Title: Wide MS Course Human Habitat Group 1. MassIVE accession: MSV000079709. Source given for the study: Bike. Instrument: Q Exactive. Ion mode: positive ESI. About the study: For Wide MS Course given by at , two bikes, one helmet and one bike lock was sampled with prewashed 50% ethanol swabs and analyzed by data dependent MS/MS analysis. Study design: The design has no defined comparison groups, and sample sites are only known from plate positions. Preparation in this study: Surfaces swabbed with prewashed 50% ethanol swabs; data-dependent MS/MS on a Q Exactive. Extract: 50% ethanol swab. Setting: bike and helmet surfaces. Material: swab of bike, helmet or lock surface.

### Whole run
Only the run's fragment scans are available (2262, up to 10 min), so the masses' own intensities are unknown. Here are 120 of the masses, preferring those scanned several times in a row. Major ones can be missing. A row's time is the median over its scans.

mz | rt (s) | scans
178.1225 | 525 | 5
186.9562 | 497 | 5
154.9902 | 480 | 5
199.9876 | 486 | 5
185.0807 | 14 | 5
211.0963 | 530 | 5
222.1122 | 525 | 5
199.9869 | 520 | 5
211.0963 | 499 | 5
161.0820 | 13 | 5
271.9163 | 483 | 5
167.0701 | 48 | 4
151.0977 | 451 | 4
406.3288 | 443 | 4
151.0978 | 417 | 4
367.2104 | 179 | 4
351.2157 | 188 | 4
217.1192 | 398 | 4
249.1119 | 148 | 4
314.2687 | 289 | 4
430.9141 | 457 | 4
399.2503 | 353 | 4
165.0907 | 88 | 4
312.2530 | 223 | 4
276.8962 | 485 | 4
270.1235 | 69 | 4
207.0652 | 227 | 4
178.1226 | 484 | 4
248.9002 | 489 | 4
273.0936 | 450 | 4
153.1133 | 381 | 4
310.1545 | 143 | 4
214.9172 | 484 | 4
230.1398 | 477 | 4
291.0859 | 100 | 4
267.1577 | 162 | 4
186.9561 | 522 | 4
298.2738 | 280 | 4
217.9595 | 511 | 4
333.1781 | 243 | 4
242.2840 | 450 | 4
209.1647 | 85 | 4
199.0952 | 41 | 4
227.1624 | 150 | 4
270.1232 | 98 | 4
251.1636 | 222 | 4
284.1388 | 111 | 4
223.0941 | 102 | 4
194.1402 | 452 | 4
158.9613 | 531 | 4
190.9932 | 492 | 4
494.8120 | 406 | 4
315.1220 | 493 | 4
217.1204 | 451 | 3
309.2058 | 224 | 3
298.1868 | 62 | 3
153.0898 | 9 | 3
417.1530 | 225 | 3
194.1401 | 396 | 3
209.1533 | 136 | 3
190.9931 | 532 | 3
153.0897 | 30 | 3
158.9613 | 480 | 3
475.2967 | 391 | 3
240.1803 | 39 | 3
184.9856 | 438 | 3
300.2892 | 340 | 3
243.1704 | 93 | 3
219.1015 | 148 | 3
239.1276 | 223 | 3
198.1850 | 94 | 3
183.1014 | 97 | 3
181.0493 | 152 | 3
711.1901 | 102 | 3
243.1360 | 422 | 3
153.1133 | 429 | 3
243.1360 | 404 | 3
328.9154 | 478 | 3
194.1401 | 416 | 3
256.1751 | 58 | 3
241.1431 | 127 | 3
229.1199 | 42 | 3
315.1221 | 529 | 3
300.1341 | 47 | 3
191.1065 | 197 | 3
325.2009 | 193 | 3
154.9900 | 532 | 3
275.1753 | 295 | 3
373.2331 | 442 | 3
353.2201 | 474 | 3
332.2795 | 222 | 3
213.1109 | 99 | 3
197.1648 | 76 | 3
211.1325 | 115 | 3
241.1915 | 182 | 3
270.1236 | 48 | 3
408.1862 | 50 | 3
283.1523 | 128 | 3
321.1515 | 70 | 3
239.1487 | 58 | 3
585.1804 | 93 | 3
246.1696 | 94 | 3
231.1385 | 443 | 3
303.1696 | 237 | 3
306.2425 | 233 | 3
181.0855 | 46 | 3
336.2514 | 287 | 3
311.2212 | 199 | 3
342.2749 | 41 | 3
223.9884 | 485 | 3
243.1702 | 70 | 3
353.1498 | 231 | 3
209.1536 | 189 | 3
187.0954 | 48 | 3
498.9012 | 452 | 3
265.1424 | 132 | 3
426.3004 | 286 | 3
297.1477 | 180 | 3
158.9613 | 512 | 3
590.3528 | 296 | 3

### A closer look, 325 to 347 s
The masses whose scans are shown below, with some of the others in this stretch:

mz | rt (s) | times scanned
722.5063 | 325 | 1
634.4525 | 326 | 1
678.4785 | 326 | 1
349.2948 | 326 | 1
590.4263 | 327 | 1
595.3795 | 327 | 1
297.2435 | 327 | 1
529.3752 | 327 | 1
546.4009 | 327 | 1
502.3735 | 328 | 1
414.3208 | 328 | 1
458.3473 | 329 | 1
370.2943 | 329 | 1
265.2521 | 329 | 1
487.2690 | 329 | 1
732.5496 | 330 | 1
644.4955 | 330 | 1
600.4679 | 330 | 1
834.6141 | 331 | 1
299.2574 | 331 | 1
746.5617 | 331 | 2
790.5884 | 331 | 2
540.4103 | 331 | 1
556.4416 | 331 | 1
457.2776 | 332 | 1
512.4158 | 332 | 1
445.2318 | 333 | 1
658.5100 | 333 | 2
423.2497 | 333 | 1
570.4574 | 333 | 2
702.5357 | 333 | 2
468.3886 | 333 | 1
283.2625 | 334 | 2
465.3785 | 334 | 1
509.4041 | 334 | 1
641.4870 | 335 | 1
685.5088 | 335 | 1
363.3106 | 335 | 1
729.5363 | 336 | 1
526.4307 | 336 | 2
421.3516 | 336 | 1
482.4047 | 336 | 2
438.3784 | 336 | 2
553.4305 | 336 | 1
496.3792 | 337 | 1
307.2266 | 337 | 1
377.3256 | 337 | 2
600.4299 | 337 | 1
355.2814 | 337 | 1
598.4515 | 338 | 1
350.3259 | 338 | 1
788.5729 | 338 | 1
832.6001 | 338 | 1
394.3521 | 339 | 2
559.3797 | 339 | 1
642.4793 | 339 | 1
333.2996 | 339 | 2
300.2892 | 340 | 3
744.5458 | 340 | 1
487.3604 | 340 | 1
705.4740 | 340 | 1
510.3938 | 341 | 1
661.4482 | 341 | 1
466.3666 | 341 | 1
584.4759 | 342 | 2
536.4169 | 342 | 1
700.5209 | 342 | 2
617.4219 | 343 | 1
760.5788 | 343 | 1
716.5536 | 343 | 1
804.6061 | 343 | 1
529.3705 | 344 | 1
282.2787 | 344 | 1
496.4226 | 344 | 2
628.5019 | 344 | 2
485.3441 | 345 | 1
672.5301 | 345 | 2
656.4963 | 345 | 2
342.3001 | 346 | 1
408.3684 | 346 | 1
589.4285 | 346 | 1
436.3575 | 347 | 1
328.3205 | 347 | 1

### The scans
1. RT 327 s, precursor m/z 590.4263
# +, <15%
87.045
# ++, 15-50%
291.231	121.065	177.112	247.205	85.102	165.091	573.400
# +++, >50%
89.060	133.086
Tentatively CCCCCCCCCc1ccc(OCCOCCOCCOCCOCCOCCOCCOCCO)cc1 or a related isomer (C31H56O9, [M+NH4]+). (p = 0.52). Likely class: Phenol ethers.
Peak assignments:
573.400 = C31H57O9+ (loss of NH3)
291.231 = C19H31O2+
247.205 = C17H27O+
165.091 = C10H13O2+
121.065 = C8H9O+
87.045 = C4H7O2+
85.102 = C6H13+
Candidates for C31H56O9 [M+NH4]+, with the chance of each:
CCCCCCCCCc1ccc(OCCOCCOCCOCCOCCOCCOCCOCCO)cc1 (0.30)
CCCCCCC(C)(C)c1ccc(OCCOCCOCCOCCOCCOCCOCCOCCO)cc1 (0.20)
none of these (0.50)

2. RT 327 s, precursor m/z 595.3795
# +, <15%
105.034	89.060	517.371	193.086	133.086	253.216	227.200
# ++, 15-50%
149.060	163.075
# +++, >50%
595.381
Appears at about the same time as scan 1, and together they fit one molecule, C31H56O9, as [M+NH4]+ there and [M+Na]+ here. That would make the ion C31H56NaO9+.
Peak assignments:
595.381 = C31H56NaO9+ (precursor)
253.216 = C16H29O2+
227.200 = C14H27O2+
193.086 = C11H13O3+
163.075 = C10H11O2+
149.060 = C9H9O2+
105.034 = C7H5O+

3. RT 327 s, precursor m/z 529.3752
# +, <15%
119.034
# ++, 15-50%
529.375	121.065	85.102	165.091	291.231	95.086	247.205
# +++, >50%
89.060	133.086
Best ion formula, uncertain: C29H53O8+. (p = 0.56).
Peak assignments:
529.375 = C29H53O8+ (precursor)
291.231 = C19H31O2+
247.205 = C17H27O+
165.091 = C10H13O2+
121.065 = C8H9O+
119.034 = C4H7O4+
95.086 = C7H11+
85.102 = C6H13+
Candidates for C29H52O8 [M+H]+, with the chance of each:
CCCCCCCCCc1ccc(OCCOCCOCCOCCOCCOCCOCCO)cc1 (0.43)
none of these (0.57)

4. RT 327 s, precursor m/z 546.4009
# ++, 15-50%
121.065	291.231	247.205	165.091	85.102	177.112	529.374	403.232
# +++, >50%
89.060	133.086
Tentatively CCCCCCCCCc1ccc(OCCOCCOCCOCCOCCOCCOCCO)cc1 or a related isomer (C29H52O8, [M+NH4]+). (p = 0.52). Likely class: Benzene and substituted derivatives.
Peak assignments:
529.374 = C29H53O8+ (loss of NH3)
403.232 = C20H35O8+ (loss of C9H21N)
291.231 = C19H31O2+
247.205 = C17H27O+
165.091 = C10H13O2+
121.065 = C8H9O+
85.102 = C6H13+
Candidates for C29H52O8 [M+NH4]+, with the chance of each:
CCCCCCCCCc1ccc(OCCOCCOCCOCCOCCOCCOCCO)cc1 (0.22)
CCCCCCC(C)(C)c1ccc(OCCOCCOCCOCCOCCOCCOCCO)cc1 (0.18)
none of these (0.60)

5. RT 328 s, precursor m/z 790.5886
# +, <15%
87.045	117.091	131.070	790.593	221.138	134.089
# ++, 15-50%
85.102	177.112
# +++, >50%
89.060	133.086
C39H84NO14+; most likely C39H80O14 as [M+NH4]+. No structure assigned. (p = 0.84).
Peak assignments:
790.593 = C39H84NO14+ (precursor)
221.138 = C10H21O5+
177.112 = C8H17O4+
133.086 = C6H13O3+
131.070 = C6H11O3+
117.091 = C6H13O2+
89.060 = C4H9O2+
87.045 = C4H7O2+
85.102 = C6H13+
Candidates for C39H80O14 [M+NH4]+, with the chance of each:
CCCCCCCCCCCCCOCCOCCOCCOCCOCCOCCOCCOCCOCCOCCOCCOCCOCCO (0.45)
CC(C)CCCCCCCCCCOCCOCCOCCOCCOCCOCCOCCOCCOCCOCCOCCOCCOCCO (0.05)
none of these (0.50)

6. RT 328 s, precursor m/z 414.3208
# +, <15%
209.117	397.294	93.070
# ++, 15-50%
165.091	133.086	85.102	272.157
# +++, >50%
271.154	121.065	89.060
C23H44NO5+; most likely C23H40O5 as [M+NH4]+. No structure assigned. (p = 0.98).
Peak assignments:
397.294 = C23H41O5+ (loss of NH3)
271.154 = C14H23O5+ (loss of C9H21N)
209.117 = C12H17O3+
165.091 = C10H13O2+
121.065 = C8H9O+
93.070 = C7H9+
85.102 = C6H13+

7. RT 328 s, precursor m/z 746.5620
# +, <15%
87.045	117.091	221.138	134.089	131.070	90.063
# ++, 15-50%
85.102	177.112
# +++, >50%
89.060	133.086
Tentatively CCCCCCCCCCCCCOCCOCCOCCOCCOCCOCCOCCOCCOCCOCCOCCOCCO or a related isomer (C37H76O13, [M+NH4]+). (p = 0.51).
Peak assignments:
221.138 = C10H21O5+
177.112 = C8H17O4+
133.086 = C6H13O3+
131.070 = C6H11O3+
117.091 = C6H13O2+
89.060 = C4H9O2+
87.045 = C4H7O2+
85.102 = C6H13+
Candidates for C37H76O13 [M+NH4]+, with the chance of each:
CCCCCCCCCCCCCOCCOCCOCCOCCOCCOCCOCCOCCOCCOCCOCCOCCO (0.37)
CC(C)CCCCCCCCCCOCCOCCOCCOCCOCCOCCOCCOCCOCCOCCOCCOCCO (0.04)
none of these (0.59)

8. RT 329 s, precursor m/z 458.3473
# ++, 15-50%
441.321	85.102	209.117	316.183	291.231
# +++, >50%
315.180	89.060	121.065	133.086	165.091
C25H48NO6+; most likely C25H44O6 as [M+NH4]+. No structure assigned. (p = 0.98). Likely class: Benzene and substituted derivatives.
Peak assignments:
441.321 = C25H45O6+ (loss of NH3)
315.180 = C16H27O6+ (loss of C9H21N)
209.117 = C12H17O3+
165.091 = C10H13O2+
121.065 = C8H9O+
85.102 = C6H13+
Candidates for C25H44O6 [M+NH4]+, with the chance of each:
CCCCCCC(C)(C)c1ccc(OCCOCCOCCOCCOCCO)cc1 (0.28)
CCCCCCCCCc1ccc(OCCOCCOCCOCCOCCO)cc1 (0.14)
none of these (0.58)

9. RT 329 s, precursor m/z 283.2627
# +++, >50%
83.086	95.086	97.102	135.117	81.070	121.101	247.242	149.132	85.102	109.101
Ion formula C18H35O2+; adduct and structure open. (p = 1.00).
Peak assignments:
247.242 = C18H31+ (loss of 2 H2O)
149.132 = C11H17+
135.117 = C10H15+
121.101 = C9H13+
109.101 = C8H13+ (loss of C10H22O2)
97.102 = C7H13+ (loss of C11H22O2)
95.086 = C7H11+ (loss of C11H24O2)
85.102 = C6H13+ (loss of C12H22O2)
83.086 = C6H11+
81.070 = C6H9+

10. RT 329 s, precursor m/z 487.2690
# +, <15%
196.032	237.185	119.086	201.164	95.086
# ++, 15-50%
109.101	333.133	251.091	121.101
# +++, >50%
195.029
Tentatively Macrocarpal N, CC(=O)CCC1C(C2C(=O)CCC2(C)C(CC(C)C)c2c(O)c(C=O)c(O)c(C=O)c2O)C1(C)C or a related isomer (C28H38O7, [M+H]+). (p = 0.50). Likely class: Prenol lipids.
Peak assignments:
333.133 = C18H21O6+ (loss of C10H18O)
251.091 = C13H15O5+
237.185 = C15H25O2+
201.164 = C15H21+
195.029 = C9H7O5+
121.101 = C9H13+
119.086 = C9H11+
109.101 = C8H13+
95.086 = C7H11+
Candidates for C28H38O7 [M+H]+, with the chance of each:
Macrocarpal N, CC(=O)CCC1C(C2C(=O)CCC2(C)C(CC(C)C)c2c(O)c(C=O)c(O)c(C=O)c2O)C1(C)C (0.27)
none of these (0.73)

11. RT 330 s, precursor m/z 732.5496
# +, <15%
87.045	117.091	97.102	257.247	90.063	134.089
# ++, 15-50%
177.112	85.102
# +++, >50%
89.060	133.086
Tentatively CCCCCCCCCCCCOCCOCCOCCOCCOCCOCCOCCOCCOCCOCCOCCOCCO or a related isomer (C36H74O13, [M+NH4]+). (p = 0.54). Likely class: Organooxygen compounds.
Peak assignments:
257.247 = C16H33O2+
177.112 = C8H17O4+
133.086 = C6H13O3+
117.091 = C6H13O2+
97.102 = C7H13+
89.060 = C4H9O2+
87.045 = C4H7O2+
85.102 = C6H13+

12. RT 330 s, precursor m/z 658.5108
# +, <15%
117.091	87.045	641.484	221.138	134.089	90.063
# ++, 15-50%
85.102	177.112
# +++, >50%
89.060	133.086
Tentatively C13-Alcohol-10-ethoxylate, CCCCCCCCCCCCCOCCOCCOCCOCCOCCOCCOCCOCCOCCOCCO or a related isomer (C33H68O11, [M+NH4]+). (p = 0.52). Likely class: Organooxygen compounds.
Peak assignments:
641.484 = C33H69O11+ (loss of NH3)
221.138 = C10H21O5+
177.112 = C8H17O4+
133.086 = C6H13O3+
117.091 = C6H13O2+
89.060 = C4H9O2+
87.045 = C4H7O2+
85.102 = C6H13+
Candidates for C33H68O11 [M+NH4]+, with the chance of each:
C13-Alcohol-10-ethoxylate, CCCCCCCCCCCCCOCCOCCOCCOCCOCCOCCOCCOCCOCCOCCO (0.41)
CC(C)CCCCCCCCCCOCCOCCOCCOCCOCCOCCOCCOCCOCCOCCO (0.05)
none of these (0.54)

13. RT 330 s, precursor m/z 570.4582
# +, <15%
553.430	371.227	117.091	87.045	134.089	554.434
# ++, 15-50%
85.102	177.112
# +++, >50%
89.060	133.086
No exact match. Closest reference: Polidocanol, CCCCCCCCCCCCOCCOCCOCCOCCOCCOCCOCCOCCOCCO ([M+NH4]+ 600.4681), shifted by -30.0106 (-CH2O). Likely C29H60O9, observed as [M+NH4]+. Treat the relationship as a lead only.
Peak assignments:
553.430 = C29H61O9+ (loss of NH3)
371.227 = C16H35O9+ (loss of C13H29N)
177.112 = C8H17O4+
133.086 = C6H13O3+
117.091 = C6H13O2+
89.060 = C4H9O2+
87.045 = C4H7O2+
85.102 = C6H13+

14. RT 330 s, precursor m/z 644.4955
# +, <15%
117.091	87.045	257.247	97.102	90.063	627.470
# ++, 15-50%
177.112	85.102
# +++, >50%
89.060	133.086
Tentatively CCCCCCCCCCCCOCCOCCOCCOCCOCCOCCOCCOCCOCCOCCO or a related isomer (C32H66O11, [M+NH4]+). (p = 0.66).
Peak assignments:
627.470 = C32H67O11+ (loss of NH3)
257.247 = C16H33O2+
177.112 = C8H17O4+
133.086 = C6H13O3+
117.091 = C6H13O2+
97.102 = C7H13+
89.060 = C4H9O2+
87.045 = C4H7O2+
85.102 = C6H13+

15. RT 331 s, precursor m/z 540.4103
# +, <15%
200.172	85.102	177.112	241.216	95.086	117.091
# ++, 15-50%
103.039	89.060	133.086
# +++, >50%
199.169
C27H58NO9+; most likely C27H54O9 as [M+NH4]+. No structure assigned. (p = 0.75).
Peak assignments:
199.169 = C12H23O2+
177.112 = C8H17O4+
133.086 = C6H13O3+
103.039 = C4H7O3+
89.060 = C4H9O2+
85.102 = C6H13+
Candidates for C27H54O9 [M+NH4]+, with the chance of each:
CCCCCCCCCCCCCOCCOCCOCCOCCOCCOCCOCC(=O)O (0.38)
none of these (0.62)

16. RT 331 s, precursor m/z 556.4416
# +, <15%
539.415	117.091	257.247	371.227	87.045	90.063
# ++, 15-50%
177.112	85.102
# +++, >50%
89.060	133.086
Tentatively Octaethylene glycol monododecyl ether, CCCCCCCCCCCCOCCOCCOCCOCCOCCOCCOCCOCCO or a related isomer (C28H58O9, [M+NH4]+). (p = 0.58). Likely class: Organooxygen compounds.
Peak assignments:
539.415 = C28H59O9+ (loss of NH3)
371.227 = C16H35O9+ (loss of C12H27N)
257.247 = C16H33O2+
177.112 = C8H17O4+
133.086 = C6H13O3+
117.091 = C6H13O2+
89.060 = C4H9O2+
87.045 = C4H7O2+
85.102 = C6H13+

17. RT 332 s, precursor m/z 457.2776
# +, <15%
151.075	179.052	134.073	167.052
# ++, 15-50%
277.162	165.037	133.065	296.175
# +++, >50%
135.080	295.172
C25H45O3S2+; most likely C25H44O3S2 as [M+H]+. No structure assigned. (p = 0.82).
Peak assignments:
295.172 = C17H27O2S+ (loss of C8H18OS)
277.162 = C17H25OS+
179.052 = C10H11OS+
167.052 = C9H11OS+
165.037 = C9H9OS+
151.075 = C9H11O2+
135.080 = C9H11O+
134.073 = C9H10O+•
133.065 = C9H9O+

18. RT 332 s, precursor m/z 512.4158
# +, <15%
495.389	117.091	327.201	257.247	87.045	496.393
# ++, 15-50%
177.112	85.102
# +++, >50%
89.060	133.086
[M+NH4]+ of C26H54O8; probably Dodecylheptaglycol, CCCCCCCCCCCCOCCOCCOCCOCCOCCOCCOCCO or a near isomer. (p = 0.70).
Peak assignments:
495.389 = C26H55O8+ (loss of NH3)
327.201 = C14H31O8+ (loss of C12H27N)
257.247 = C16H33O2+
177.112 = C8H17O4+
133.086 = C6H13O3+
117.091 = C6H13O2+
89.060 = C4H9O2+
87.045 = C4H7O2+
85.102 = C6H13+

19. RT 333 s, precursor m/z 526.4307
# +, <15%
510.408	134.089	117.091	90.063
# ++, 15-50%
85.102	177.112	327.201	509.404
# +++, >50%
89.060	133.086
C27H60NO8+; most likely C27H56O8 as [M+NH4]+. No structure assigned. (p = 0.96). Likely class: Organooxygen compounds.
Peak assignments:
509.404 = C27H57O8+ (loss of NH3)
327.201 = C14H31O8+ (loss of C13H29N)
117.091 = C6H13O2+
85.102 = C6H13+
Candidates for C27H56O8 [M+NH4]+, with the chance of each:
CCCCCCCCCCCCCOCCOCCOCCOCCOCCOCCOCCO (0.19)
CCCCCCCCCCCC(C)OCCOCCOCCOCCOCCOCCOCCO (in silico) (0.10)
none of these (0.71)

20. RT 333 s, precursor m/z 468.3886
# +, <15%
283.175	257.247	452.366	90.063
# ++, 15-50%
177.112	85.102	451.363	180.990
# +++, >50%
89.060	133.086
C24H54NO7+; most likely C24H50O7 as [M+NH4]+. No structure assigned. (p = 0.80). Likely class: Organooxygen compounds.
Peak assignments:
451.363 = C24H51O7+ (loss of NH3)
283.175 = C12H27O7+ (loss of C12H27N)
257.247 = C16H33O2+
85.102 = C6H13+
Candidates for C24H50O7 [M+NH4]+, with the chance of each:
Hexaethylene glycol monododecyl ether, CCCCCCCCCCCCOCCOCCOCCOCCOCCOCCO (0.38)
CCCCCCCCCCC(C)OCCOCCOCCOCCOCCOCCO (in silico) (0.05)
none of these (0.57)

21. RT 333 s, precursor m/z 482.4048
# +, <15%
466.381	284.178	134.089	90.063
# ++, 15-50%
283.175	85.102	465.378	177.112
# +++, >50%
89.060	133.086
C25H56NO7+; most likely C25H52O7 as [M+NH4]+. No structure assigned. (p = 0.99).
Peak assignments:
465.378 = C25H53O7+ (loss of NH3)
283.175 = C12H27O7+ (loss of C13H29N)
85.102 = C6H13+

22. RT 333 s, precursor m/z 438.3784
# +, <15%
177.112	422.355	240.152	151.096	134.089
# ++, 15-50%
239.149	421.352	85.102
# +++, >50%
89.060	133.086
C23H52NO6+; most likely C23H48O6 as [M+NH4]+. No structure assigned. (p = 0.99). Likely class: Organooxygen compounds.
Peak assignments:
421.352 = C23H49O6+ (loss of NH3)
239.149 = C10H23O6+ (loss of C13H29N)
151.096 = C6H15O4+
85.102 = C6H13+

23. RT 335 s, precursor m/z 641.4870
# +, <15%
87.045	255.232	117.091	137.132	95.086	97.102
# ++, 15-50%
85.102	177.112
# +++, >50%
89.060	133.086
Fragments with one fitting formula: 137.132 C10H17+, 133.086 C6H13O3+, 117.091 C6H13O2+, 89.060 C4H9O2+, 87.045 C4H7O2+, 85.102 C6H13+. Often a marker: 133.086 (polyethylene glycol unit), 89.060 (polyethylene glycol unit); isomers are possible.

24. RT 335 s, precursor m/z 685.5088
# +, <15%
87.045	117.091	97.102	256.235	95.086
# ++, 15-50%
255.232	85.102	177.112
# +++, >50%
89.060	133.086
Fragments with one fitting formula: 133.086 C6H13O3+, 117.091 C6H13O2+, 97.102 C7H13+, 89.060 C4H9O2+, 87.045 C4H7O2+, 85.102 C6H13+. Often a marker: 133.086 (polyethylene glycol unit), 89.060 (polyethylene glycol unit); isomers are possible. Formula candidates: C35H73O12+ 0.37.

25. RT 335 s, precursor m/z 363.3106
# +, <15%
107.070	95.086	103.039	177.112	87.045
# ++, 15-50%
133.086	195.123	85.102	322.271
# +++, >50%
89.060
Tentatively 3,6,9,12-Tetraoxatetracosan-1-ol, CCCCCCCCCCCCOCCOCCOCCOCCO or a related isomer (C20H42O5, [M+H]+). (p = 0.56). Likely class: Organooxygen compounds.
Peak assignments:
195.123 = C8H19O5+ (loss of C12H24)
107.070 = C4H11O3+
103.039 = C4H7O3+
95.086 = C7H11+
87.045 = C4H7O2+
85.102 = C6H13+
Candidates for C20H42O5 [M+H]+, with the chance of each:
3,6,9,12-Tetraoxatetracosan-1-ol, CCCCCCCCCCCCOCCOCCOCCOCCO (0.29)
2-[2-[2-[2-(3-methylundecoxy)ethoxy]ethoxy]ethoxy]ethanol, CCCCCCCCC(C)CCOCCOCCOCCOCCO (0.03)
none of these (0.68)

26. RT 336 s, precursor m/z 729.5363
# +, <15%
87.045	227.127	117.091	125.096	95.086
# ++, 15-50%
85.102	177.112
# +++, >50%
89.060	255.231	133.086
Comes out with scan 7, and the two masses fit one molecule, C37H76O13, as [M+NH4]+ there and [M+H]+ here. That would make the ion C37H77O13+.
Peak assignments:
255.231 = C16H31O2+
227.127 = C12H19O4+
177.112 = C8H17O4+
133.086 = C6H13O3+
125.096 = C8H13O+
117.091 = C6H13O2+
95.086 = C7H11+
89.060 = C4H9O2+
87.045 = C4H7O2+
85.102 = C6H13+

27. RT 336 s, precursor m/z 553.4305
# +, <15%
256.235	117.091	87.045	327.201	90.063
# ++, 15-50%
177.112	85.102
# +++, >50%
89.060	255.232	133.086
Appears at about the same time as scan 13, and the two masses fit one molecule, C29H60O9, as [M+NH4]+ there and [M+H]+ here. So this ion is probably C29H61O9+.
Peak assignments:
327.201 = C14H31O8+
255.232 = C16H31O2+
177.112 = C8H17O4+
133.086 = C6H13O3+
117.091 = C6H13O2+
89.060 = C4H9O2+
87.045 = C4H7O2+
85.102 = C6H13+
Candidates for C29H60O9 [M+H]+, with the chance of each:
CCCCCCCCCCCCCOCCOCCOCCOCCOCCOCCOCCOCCO (0.28)
none of these (0.72)

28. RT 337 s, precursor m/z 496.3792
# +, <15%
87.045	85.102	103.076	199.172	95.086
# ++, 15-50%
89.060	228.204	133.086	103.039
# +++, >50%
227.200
Fragments with one fitting formula: 133.086 C6H13O3+, 103.076 C5H11O2+, 103.039 C4H7O3+, 95.086 C7H11+, 89.060 C4H9O2+, 87.045 C4H7O2+, 85.102 C6H13+. Often a marker: 133.086 (polyethylene glycol unit), 89.060 (polyethylene glycol unit); isomers are possible.

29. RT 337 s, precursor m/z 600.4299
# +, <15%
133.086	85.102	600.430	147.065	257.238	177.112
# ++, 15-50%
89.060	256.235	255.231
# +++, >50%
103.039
Fragments with one fitting formula: 133.086 C6H13O3+, 103.039 C4H7O3+, 89.060 C4H9O2+, 85.102 C6H13+. Often a marker: 89.060 (polyethylene glycol unit); isomers are possible. Formula candidates: C29H62NO11+ 0.11.

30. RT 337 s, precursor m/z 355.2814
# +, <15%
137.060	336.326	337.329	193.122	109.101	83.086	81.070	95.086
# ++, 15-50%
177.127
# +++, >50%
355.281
Ion formula C19H40NaO4+; adduct and structure open. Another ion of the same compound would help confirm this.

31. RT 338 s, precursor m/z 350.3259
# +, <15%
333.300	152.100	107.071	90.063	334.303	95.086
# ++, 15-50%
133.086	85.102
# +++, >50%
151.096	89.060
Tentatively 2-[2-(2-tridecoxyethoxy)ethoxy]ethanol, CCCCCCCCCCCCCOCCOCCOCCO or a related isomer (C19H40O4, [M+NH4]+). (p = 0.56). Likely class: Organooxygen compounds.
Peak assignments:
333.300 = C19H41O4+ (loss of NH3)
151.096 = C6H15O4+ (loss of C13H29N)
107.071 = C4H11O3+
85.102 = C6H13+

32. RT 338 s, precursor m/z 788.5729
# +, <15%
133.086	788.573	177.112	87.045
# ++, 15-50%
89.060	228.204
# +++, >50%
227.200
Fragments with one fitting formula: 133.086 C6H13O3+, 89.060 C4H9O2+. Often a marker: 89.060 (polyethylene glycol unit); isomers are possible.

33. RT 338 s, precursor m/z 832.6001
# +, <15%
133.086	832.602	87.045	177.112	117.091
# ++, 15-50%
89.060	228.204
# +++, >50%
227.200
Fragments with one fitting formula: 133.086 C6H13O3+, 89.060 C4H9O2+. Often a marker: 89.060 (polyethylene glycol unit); isomers are possible.

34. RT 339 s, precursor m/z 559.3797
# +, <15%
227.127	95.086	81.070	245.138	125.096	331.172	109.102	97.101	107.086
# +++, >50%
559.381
Fragments with one fitting formula: 125.096 C8H13O+, 109.102 C8H13+, 107.086 C8H11+, 97.101 C7H13+, 95.086 C7H11+, 81.070 C6H9+.

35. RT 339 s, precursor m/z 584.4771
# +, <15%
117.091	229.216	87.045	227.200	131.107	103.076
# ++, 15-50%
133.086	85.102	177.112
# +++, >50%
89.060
Fragments with one fitting formula: 133.086 C6H13O3+, 131.107 C7H15O2+, 117.091 C6H13O2+, 103.076 C5H11O2+, 89.060 C4H9O2+, 87.045 C4H7O2+, 85.102 C6H13+. Often a marker: 133.086 (polyethylene glycol unit), 89.060 (polyethylene glycol unit); isomers are possible.

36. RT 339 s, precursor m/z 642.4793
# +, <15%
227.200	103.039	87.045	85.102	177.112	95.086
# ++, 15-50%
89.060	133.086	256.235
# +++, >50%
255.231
Best ion formula, uncertain: C32H68NO11+. (p = 0.74).
Peak assignments:
255.231 = C16H31O2+
227.200 = C14H27O2+
177.112 = C8H17O4+
133.086 = C6H13O3+
103.039 = C4H7O3+
95.086 = C7H11+
89.060 = C4H9O2+
87.045 = C4H7O2+
85.102 = C6H13+
Candidates for C32H64O11 [M+NH4]+, with the chance of each:
CCCCCCCCCCCCCC(=O)OCCOCCOCCOCCOCCOCCOCCOCCOCCO (0.52)
none of these (0.48)

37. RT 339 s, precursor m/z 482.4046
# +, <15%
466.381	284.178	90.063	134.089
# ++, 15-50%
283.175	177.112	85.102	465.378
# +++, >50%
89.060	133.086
C25H56NO7+; most likely C25H52O7 as [M+NH4]+. No structure assigned. (p = 0.86). Likely class: Organooxygen compounds.
Peak assignments:
465.378 = C25H53O7+ (loss of NH3)
283.175 = C12H27O7+ (loss of C13H29N)
85.102 = C6H13+
Candidates for C25H52O7 [M+NH4]+, with the chance of each:
CCCCCCCCCCCCCOCCOCCOCCOCCOCCOCCO (0.27)
CCCCCCCCCCCC(C)OCCOCCOCCOCCOCCOCCO (in silico) (0.08)
none of these (0.65)

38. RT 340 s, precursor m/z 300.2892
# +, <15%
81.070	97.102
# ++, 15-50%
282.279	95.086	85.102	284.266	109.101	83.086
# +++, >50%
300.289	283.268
Ion formula C18H38NO2+; adduct and structure open. (p = 1.00). Likely class: Organonitrogen compounds.
Peak assignments:
300.289 = C18H38NO2+ (precursor)
282.279 = C18H36NO+ (loss of H2O)
109.101 = C8H13+
97.102 = C7H13+
95.086 = C7H11+
85.102 = C6H13+
83.086 = C6H11+
81.070 = C6H9+

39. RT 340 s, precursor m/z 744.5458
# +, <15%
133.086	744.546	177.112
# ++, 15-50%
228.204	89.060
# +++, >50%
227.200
Fragments with one fitting formula: 133.086 C6H13O3+, 89.060 C4H9O2+. Often a marker: 89.060 (polyethylene glycol unit); isomers are possible. Formula candidates: C37H78NO13+ 0.33.

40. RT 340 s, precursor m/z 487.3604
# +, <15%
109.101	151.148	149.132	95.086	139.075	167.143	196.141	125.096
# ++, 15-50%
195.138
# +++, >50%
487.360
Comes out with scan 21, and together they fit one molecule, C25H52O7, as [M+NH4]+ there and [M+Na]+ here. The ion is then C25H52NaO7+.
Peak assignments:
487.360 = C25H52NaO7+ (precursor)
195.138 = C12H19O2+
167.143 = C11H19O+
151.148 = C11H19+
149.132 = C11H17+
139.075 = C8H11O2+
125.096 = C8H13O+
109.101 = C8H13+
95.086 = C7H11+

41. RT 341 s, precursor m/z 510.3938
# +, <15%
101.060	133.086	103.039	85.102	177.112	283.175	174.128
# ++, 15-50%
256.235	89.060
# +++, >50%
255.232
Best ion formula, uncertain: C33H52NO3+. (p = 0.51).
Peak assignments:
255.232 = C16H31O2+
103.039 = C4H7O3+
101.060 = C5H9O2+

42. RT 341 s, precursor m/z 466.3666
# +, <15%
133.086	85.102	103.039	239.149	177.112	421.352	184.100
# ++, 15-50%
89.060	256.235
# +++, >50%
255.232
Fragments with one fitting formula: 133.086 C6H13O3+, 103.039 C4H7O3+, 89.060 C4H9O2+, 85.102 C6H13+. Often a marker: 89.060 (polyethylene glycol unit); isomers are possible.

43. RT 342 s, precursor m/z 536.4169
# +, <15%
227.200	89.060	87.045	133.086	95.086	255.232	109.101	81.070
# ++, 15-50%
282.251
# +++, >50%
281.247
C28H58NO8+; most likely C28H54O8 as [M+NH4]+. No structure assigned. (p = 0.79).
Peak assignments:
281.247 = C18H33O2+
227.200 = C14H27O2+
87.045 = C4H7O2+
Candidates for C28H54O8 [M+NH4]+, with the chance of each:
CCCCCCC=CCCCCCCCC(=O)OCCOCCOCCOCCOCCOCCO (in silico) (0.20)
none of these (0.80)

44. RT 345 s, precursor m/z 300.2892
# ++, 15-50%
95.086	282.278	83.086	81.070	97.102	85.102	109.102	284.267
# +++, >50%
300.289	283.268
Ion formula C18H38NO2+; adduct and structure open. (p = 1.00). Likely class: Organonitrogen compounds.
Peak assignments:
300.289 = C18H38NO2+ (precursor)
282.278 = C18H36NO+ (loss of H2O)
109.102 = C8H13+
97.102 = C7H13+
95.086 = C7H11+
85.102 = C6H13+
83.086 = C6H11+
81.070 = C6H9+

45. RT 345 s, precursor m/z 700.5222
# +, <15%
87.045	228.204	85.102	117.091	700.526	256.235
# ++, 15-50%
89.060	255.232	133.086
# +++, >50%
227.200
Fragments with one fitting formula: 133.086 C6H13O3+, 117.091 C6H13O2+, 89.060 C4H9O2+, 87.045 C4H7O2+, 85.102 C6H13+. Often a marker: 133.086 (polyethylene glycol unit), 89.060 (polyethylene glycol unit); isomers are possible.

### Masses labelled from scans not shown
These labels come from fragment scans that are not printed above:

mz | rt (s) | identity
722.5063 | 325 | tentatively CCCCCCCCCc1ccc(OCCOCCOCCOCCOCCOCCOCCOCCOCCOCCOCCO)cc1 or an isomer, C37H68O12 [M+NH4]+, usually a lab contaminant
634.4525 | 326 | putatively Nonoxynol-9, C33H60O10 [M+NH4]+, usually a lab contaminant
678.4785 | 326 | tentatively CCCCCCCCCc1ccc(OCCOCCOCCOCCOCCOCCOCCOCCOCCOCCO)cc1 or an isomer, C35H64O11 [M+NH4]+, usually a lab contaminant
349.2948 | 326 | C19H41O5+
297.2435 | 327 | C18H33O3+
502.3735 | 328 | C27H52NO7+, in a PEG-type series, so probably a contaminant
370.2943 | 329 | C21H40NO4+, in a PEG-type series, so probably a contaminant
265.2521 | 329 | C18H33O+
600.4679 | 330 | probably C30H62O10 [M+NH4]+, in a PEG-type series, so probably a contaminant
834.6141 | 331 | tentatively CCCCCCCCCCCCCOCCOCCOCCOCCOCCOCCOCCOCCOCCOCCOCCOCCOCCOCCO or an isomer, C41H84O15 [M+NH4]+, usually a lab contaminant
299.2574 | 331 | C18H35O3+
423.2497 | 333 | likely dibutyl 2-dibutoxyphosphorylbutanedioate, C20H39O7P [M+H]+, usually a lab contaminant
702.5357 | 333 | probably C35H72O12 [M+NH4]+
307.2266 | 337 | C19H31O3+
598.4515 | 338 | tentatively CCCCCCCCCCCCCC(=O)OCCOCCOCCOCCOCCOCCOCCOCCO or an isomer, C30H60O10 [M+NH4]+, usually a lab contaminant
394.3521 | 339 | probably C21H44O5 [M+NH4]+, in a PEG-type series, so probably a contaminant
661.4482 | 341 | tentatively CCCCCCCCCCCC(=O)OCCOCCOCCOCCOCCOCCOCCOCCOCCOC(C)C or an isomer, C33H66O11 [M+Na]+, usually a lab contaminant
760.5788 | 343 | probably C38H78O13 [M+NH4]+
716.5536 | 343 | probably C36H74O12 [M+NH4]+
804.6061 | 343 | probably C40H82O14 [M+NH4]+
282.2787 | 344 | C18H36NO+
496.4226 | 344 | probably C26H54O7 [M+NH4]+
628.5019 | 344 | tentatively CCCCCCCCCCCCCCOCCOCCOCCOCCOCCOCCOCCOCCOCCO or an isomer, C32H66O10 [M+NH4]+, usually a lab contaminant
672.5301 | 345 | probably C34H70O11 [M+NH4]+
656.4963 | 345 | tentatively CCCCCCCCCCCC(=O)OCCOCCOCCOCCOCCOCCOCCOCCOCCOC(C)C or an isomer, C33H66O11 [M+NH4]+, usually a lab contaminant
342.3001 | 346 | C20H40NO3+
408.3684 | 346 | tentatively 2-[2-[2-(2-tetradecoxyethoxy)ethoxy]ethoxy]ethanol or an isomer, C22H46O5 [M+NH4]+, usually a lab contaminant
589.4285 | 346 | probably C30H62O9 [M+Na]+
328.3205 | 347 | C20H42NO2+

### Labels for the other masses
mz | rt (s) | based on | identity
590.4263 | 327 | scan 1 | tentatively CCCCCCCCCc1ccc(OCCOCCOCCOCCOCCOCCOCCOCCO)cc1 or an isomer, C31H56O9 [M+NH4]+, usually a lab contaminant
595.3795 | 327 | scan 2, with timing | probably [M+Na]+ of the molecule that gives 590.4263 (tentatively CCCCCCCCCc1ccc(OCCOCCOCCOCCOCCOCCOCCOCCO)cc1 or an isomer), usually a lab contaminant
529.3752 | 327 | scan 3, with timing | probably [M+H]+ of the molecule that gives 546.4009 (tentatively CCCCCCCCCc1ccc(OCCOCCOCCOCCOCCOCCOCCO)cc1 or an isomer), usually a lab contaminant
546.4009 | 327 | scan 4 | tentatively CCCCCCCCCc1ccc(OCCOCCOCCOCCOCCOCCOCCO)cc1 or an isomer, C29H52O8 [M+NH4]+, usually a lab contaminant
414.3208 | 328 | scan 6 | probably C23H40O5 [M+NH4]+, in a PEG-type series, so probably a contaminant
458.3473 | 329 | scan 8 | probably C25H44O6 [M+NH4]+, in a PEG-type series, so probably a contaminant
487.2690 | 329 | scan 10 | tentatively Macrocarpal N or an isomer, C28H38O7 [M+H]+
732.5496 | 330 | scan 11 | tentatively CCCCCCCCCCCCOCCOCCOCCOCCOCCOCCOCCOCCOCCOCCOCCOCCO or an isomer, C36H74O13 [M+NH4]+, usually a lab contaminant
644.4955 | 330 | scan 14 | tentatively CCCCCCCCCCCCOCCOCCOCCOCCOCCOCCOCCOCCOCCOCCO or an isomer, C32H66O11 [M+NH4]+, usually a lab contaminant
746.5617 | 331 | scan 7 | tentatively CCCCCCCCCCCCCOCCOCCOCCOCCOCCOCCOCCOCCOCCOCCOCCOCCO or an isomer, C37H76O13 [M+NH4]+, usually a lab contaminant
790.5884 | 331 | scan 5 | probably C39H80O14 [M+NH4]+
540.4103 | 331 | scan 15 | probably C27H54O9 [M+NH4]+
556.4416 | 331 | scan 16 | tentatively Octaethylene glycol monododecyl ether or an isomer, C28H58O9 [M+NH4]+, usually a lab contaminant
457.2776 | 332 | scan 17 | probably C25H44O3S2 [M+H]+
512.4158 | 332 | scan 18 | likely Dodecylheptaglycol or an isomer, C26H54O8 [M+NH4]+, usually a lab contaminant
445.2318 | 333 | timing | probably [M+Na]+ of the molecule that gives 423.2497 (likely dibutyl 2-dibutoxyphosphorylbutanedioate), usually a lab contaminant
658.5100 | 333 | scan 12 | tentatively C13-Alcohol-10-ethoxylate or an isomer, C33H68O11 [M+NH4]+, usually a lab contaminant
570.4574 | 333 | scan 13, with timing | probably [M+NH4]+ of the molecule that gives 553.4305 (C29H60O9), in a PEG-type series, so probably a contaminant
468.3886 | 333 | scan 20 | probably C24H50O7 [M+NH4]+, in a PEG-type series, so probably a contaminant
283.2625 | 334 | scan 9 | C18H35O2+
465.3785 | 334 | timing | probably [M+H]+ of the molecule that gives 482.4047 (C25H52O7), in a PEG-type series, so probably a contaminant
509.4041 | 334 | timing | probably [M+H]+ of the molecule that gives 526.4307 (C27H56O8), in a PEG-type series, so probably a contaminant
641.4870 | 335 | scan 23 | not assigned
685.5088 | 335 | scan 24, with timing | probably [M+H]+ of the molecule that gives 702.5357 (C35H72O12)
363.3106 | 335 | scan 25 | tentatively 3,6,9,12-Tetraoxatetracosan-1-ol or an isomer, C20H42O5 [M+H]+, usually a lab contaminant
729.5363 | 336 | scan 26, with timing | probably [M+H]+ of the molecule that gives 746.5617 (C37H76O13), usually a lab contaminant
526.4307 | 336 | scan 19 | probably C27H56O8 [M+NH4]+, in a PEG-type series, so probably a contaminant
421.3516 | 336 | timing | probably [M+H]+ of the molecule that gives 438.3784 (C23H48O6), in a PEG-type series, so probably a contaminant
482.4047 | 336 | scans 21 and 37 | probably C25H52O7 [M+NH4]+, in a PEG-type series, so probably a contaminant
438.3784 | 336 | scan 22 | probably C23H48O6 [M+NH4]+, in a PEG-type series, so probably a contaminant
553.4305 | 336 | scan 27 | probably C29H60O9 [M+H]+, in a PEG-type series, so probably a contaminant
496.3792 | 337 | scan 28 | not assigned
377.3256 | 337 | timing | probably [M+H]+ of the molecule that gives 394.3521 (C21H44O5), in a PEG-type series, so probably a contaminant
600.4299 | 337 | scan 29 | not assigned
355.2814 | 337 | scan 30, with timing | probably [M+Na]+ of the molecule that gives 350.3259 (tentatively 2-[2-(2-tridecoxyethoxy)ethoxy]ethanol or an isomer), usually a lab contaminant
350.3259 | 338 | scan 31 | tentatively 2-[2-(2-tridecoxyethoxy)ethoxy]ethanol or an isomer, C19H40O4 [M+NH4]+, usually a lab contaminant
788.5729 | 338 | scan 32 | not assigned
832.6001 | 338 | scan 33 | not assigned
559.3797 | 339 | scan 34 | not assigned
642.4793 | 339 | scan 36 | tentatively C32H68NO11+
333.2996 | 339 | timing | probably [M+H]+ of the molecule that gives 350.3259 (tentatively 2-[2-(2-tridecoxyethoxy)ethoxy]ethanol or an isomer), usually a lab contaminant
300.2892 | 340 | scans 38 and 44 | C18H38NO2+
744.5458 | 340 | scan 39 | not assigned
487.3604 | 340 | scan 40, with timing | probably [M+Na]+ of the molecule that gives 482.4047 (C25H52O7), in a PEG-type series, so probably a contaminant
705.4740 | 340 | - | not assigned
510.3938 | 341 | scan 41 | tentatively C33H52NO3+
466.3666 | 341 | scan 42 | not assigned
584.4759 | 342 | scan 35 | not assigned
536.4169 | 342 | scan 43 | probably C28H54O8 [M+NH4]+
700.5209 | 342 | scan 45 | not assigned
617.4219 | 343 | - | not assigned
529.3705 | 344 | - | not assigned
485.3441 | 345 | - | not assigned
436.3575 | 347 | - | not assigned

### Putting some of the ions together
- At 327 s, 2 masses probably come from one molecule, tentatively CCCCCCCCCc1ccc(OCCOCCOCCOCCOCCOCCOCCOCCO)cc1 or an isomer (C31H56O9), usually a lab contaminant: 590.4263 [M+NH4]+ and 595.3795 [M+Na]+.
- At 327 s, 2 masses probably come from one molecule, tentatively CCCCCCCCCc1ccc(OCCOCCOCCOCCOCCOCCOCCO)cc1 or an isomer (C29H52O8), usually a lab contaminant: 546.4009 [M+NH4]+ and 529.3752 [M+H]+.
- At 331 s, 2 masses probably come from one molecule, tentatively CCCCCCCCCCCCCOCCOCCOCCOCCOCCOCCOCCOCCOCCOCCOCCOCCO or an isomer (C37H76O13), usually a lab contaminant: 746.5617 [M+NH4]+ and 729.5363 [M+H]+.
- At 333 s, 2 masses probably come from one molecule, likely dibutyl 2-dibutoxyphosphorylbutanedioate (C20H39O7P), usually a lab contaminant: 423.2497 [M+H]+ and 445.2318 [M+Na]+.
- At 333 s, 2 masses probably come from one molecule, C35H72O12: 702.5357 [M+NH4]+ and 685.5088 [M+H]+.
- At 336 s, 2 masses probably come from one molecule, C27H56O8, in a PEG-type series, so probably a contaminant: 526.4307 [M+NH4]+ and 509.4041 [M+H]+.
- At 336 s, 3 masses probably come from one molecule, C25H52O7, in a PEG-type series, so probably a contaminant: 482.4047 [M+NH4]+, 465.3785 [M+H]+ and 487.3604 [M+Na]+.
- At 336 s, 2 masses probably come from one molecule, C23H48O6, in a PEG-type series, so probably a contaminant: 438.3784 [M+NH4]+ and 421.3516 [M+H]+.
- At 336 s, 2 masses probably come from one molecule, C29H60O9, in a PEG-type series, so probably a contaminant: 553.4305 [M+H]+ and 570.4574 [M+NH4]+.
- At 338 s, 3 masses probably come from one molecule, tentatively 2-[2-(2-tridecoxyethoxy)ethoxy]ethanol or an isomer (C19H40O4), usually a lab contaminant: 350.3259 [M+NH4]+, 333.2996 [M+H]+ and 355.2814 [M+Na]+.
- At 339 s, 2 masses probably come from one molecule, C21H44O5, in a PEG-type series, so probably a contaminant: 394.3521 [M+NH4]+ and 377.3256 [M+H]+.